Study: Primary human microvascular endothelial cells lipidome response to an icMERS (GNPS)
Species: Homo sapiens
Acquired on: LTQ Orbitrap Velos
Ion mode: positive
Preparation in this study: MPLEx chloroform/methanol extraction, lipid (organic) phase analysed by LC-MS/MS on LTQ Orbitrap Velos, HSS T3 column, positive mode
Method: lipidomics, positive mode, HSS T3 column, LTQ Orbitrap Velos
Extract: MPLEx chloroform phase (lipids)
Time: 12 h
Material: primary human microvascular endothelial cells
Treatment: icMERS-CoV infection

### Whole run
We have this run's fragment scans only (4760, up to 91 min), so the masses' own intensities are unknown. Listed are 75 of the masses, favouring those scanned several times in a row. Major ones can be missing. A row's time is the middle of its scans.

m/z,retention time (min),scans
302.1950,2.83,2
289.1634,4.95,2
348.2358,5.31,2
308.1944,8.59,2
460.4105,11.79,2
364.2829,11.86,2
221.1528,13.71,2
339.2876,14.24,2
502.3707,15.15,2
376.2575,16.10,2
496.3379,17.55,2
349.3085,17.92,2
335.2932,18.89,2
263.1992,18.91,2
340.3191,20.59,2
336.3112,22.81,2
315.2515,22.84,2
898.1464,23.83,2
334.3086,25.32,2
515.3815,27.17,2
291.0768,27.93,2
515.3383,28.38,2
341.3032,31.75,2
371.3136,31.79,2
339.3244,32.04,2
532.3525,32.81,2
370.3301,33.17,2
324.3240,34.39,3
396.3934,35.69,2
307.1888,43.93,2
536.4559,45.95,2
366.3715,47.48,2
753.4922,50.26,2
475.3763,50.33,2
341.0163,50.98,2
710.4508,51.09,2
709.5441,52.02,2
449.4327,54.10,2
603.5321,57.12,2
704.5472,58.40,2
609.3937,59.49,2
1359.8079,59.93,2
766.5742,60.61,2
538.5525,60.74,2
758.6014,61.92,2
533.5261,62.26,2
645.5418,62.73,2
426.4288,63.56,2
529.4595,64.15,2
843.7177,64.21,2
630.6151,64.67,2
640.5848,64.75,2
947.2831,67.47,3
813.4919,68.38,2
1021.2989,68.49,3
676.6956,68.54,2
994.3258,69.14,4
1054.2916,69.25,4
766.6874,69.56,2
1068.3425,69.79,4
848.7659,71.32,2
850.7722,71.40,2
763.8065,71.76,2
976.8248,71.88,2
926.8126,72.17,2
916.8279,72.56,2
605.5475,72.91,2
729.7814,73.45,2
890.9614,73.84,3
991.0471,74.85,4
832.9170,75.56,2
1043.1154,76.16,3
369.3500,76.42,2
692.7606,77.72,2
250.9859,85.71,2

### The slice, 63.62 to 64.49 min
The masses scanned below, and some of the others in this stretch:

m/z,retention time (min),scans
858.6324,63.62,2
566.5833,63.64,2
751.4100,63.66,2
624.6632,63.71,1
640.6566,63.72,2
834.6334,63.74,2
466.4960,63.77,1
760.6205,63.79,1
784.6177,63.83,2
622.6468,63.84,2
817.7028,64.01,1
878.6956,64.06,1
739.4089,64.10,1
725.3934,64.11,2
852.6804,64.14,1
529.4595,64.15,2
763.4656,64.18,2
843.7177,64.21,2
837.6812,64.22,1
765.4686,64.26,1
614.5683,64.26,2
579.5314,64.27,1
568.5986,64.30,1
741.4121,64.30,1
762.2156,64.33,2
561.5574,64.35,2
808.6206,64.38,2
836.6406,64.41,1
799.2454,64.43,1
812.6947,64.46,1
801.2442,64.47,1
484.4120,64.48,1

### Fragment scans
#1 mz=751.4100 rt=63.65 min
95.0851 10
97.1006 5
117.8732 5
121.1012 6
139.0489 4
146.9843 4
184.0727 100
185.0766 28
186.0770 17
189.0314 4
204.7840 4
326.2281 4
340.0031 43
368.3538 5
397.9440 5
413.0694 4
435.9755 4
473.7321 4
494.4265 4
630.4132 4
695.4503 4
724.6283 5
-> By mass alone: 121.1012 C9H13+, 95.0851 C7H11+.

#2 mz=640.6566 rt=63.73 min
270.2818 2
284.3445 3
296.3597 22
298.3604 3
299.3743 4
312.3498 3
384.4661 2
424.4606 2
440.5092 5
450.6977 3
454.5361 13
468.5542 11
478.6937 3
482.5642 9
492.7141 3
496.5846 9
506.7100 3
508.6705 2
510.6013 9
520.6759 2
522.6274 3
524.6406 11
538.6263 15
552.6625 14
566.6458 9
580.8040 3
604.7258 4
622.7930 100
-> Likely inorganic or metal-containing ion.

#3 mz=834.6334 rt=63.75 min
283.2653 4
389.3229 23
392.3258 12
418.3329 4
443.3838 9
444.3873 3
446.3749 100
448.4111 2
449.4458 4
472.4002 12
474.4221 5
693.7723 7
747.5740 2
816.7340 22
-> The ion is C49H89NO7P+. Likely class: Glycerophospholipids. This scan alone may not settle the call.

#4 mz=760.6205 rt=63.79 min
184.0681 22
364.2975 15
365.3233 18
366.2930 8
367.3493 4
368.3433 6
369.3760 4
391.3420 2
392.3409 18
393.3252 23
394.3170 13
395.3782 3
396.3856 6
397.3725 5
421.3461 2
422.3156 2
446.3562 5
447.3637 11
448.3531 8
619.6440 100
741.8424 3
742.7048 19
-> Best ion formula, uncertain: C43H87NO7P+. This scan alone may not settle the call.

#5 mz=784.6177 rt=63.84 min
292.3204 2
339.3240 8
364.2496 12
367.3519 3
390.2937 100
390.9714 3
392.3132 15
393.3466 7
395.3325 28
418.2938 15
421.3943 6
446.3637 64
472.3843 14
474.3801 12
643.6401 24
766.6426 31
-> Best ion formula, uncertain: C45H87NO7P+. This scan alone may not settle the call.

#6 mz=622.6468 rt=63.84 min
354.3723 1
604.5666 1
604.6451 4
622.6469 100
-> Best ion formula, uncertain: C41H84NO2+.

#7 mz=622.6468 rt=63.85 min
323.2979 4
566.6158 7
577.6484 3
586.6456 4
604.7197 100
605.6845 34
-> Best ion formula, uncertain: C41H84NO2+. This scan alone may not settle the call.

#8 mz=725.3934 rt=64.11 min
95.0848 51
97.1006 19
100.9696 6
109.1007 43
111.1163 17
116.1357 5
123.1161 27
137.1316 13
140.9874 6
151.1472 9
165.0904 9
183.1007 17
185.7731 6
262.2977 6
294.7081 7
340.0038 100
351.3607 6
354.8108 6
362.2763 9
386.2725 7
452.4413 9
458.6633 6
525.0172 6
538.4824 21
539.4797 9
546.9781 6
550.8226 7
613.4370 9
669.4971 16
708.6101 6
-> By mass alone: 123.1161 C9H15+, 111.1163 C8H15+, 109.1007 C8H13+, 97.1006 C7H13+, 95.0848 C7H11+.

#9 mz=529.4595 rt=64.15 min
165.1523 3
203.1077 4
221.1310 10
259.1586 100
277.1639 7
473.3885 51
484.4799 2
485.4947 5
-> The ion is C35H61O3+. This scan alone may not settle the call. Some main peaks are unassigned, so the spectrum may be mixed.

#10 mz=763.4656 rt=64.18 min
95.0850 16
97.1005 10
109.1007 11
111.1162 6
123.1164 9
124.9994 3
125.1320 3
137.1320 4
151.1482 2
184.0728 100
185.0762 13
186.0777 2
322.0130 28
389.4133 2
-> By mass alone: 123.1164 C9H15+, 111.1162 C8H15+, 109.1007 C8H13+, 97.1005 C7H13+, 95.0850 C7H11+.

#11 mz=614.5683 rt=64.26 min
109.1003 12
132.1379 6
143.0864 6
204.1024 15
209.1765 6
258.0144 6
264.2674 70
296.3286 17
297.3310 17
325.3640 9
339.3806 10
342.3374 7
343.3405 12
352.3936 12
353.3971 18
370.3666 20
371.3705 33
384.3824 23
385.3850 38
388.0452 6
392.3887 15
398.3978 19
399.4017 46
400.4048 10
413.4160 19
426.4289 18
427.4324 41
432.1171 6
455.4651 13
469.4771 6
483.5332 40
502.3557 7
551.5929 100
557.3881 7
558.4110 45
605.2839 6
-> Best ion formula, uncertain: C37H76NO5+. This scan alone may not settle the call.

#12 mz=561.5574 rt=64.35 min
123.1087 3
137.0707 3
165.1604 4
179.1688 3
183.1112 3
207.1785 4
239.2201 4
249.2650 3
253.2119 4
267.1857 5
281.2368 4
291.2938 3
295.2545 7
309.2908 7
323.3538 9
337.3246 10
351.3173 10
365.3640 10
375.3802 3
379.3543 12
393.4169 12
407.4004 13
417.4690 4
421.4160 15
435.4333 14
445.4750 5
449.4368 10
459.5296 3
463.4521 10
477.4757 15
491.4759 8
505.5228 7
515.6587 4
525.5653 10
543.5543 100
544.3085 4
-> Best ion formula, uncertain: C38H73O2+. This scan alone may not settle the call.

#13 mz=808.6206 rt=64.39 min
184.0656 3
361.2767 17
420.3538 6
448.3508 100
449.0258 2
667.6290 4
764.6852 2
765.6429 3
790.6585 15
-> The ion is C47H87NO7P+. Likely class: Glycerophospholipids. This scan alone may not settle the call.

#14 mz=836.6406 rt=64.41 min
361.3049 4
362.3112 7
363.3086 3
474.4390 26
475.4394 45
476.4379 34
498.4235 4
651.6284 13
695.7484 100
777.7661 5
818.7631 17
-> Best ion formula, uncertain: C49H89NO7P+. What was isolated is the M+2 isotope of that ion.

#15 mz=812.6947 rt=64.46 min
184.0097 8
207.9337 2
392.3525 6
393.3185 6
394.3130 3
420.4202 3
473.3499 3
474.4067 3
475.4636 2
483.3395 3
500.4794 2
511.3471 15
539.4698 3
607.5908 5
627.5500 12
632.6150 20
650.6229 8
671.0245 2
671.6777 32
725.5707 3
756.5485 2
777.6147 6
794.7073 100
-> Best ion formula, uncertain: C48H94NO8+. This scan alone may not settle the call. Some main peaks are unassigned, so the spectrum may be mixed.

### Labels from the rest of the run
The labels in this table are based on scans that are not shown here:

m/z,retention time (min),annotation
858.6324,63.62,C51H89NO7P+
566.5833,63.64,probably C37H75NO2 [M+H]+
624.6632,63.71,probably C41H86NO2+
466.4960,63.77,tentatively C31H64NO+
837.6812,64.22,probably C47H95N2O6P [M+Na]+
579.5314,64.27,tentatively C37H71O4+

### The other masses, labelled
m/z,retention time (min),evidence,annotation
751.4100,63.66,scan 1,unlabelled
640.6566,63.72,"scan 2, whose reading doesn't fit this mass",unlabelled
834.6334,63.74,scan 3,probably C49H89NO7P+
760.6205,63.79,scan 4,tentatively C43H87NO7P+
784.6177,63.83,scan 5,tentatively C45H87NO7P+
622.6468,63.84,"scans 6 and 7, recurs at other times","tentatively C41H84NO2+ (perhaps background, or a peak's tail)"
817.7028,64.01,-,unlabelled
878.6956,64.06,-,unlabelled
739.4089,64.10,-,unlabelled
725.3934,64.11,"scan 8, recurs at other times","unlabelled (perhaps background, or a peak's tail)"
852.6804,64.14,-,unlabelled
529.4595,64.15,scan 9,probably C35H61O3+ (the spectrum may be mixed)
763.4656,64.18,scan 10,unlabelled
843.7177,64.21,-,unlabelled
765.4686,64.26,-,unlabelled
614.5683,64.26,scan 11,tentatively C37H76NO5+
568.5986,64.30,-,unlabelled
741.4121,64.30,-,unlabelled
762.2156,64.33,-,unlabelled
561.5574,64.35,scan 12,tentatively C38H73O2+
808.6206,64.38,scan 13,probably C47H87NO7P+
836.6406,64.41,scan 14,perhaps an isotope peak of C49H89NO7P+
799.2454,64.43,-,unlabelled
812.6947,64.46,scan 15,tentatively C48H94NO8+ (the spectrum may be mixed)
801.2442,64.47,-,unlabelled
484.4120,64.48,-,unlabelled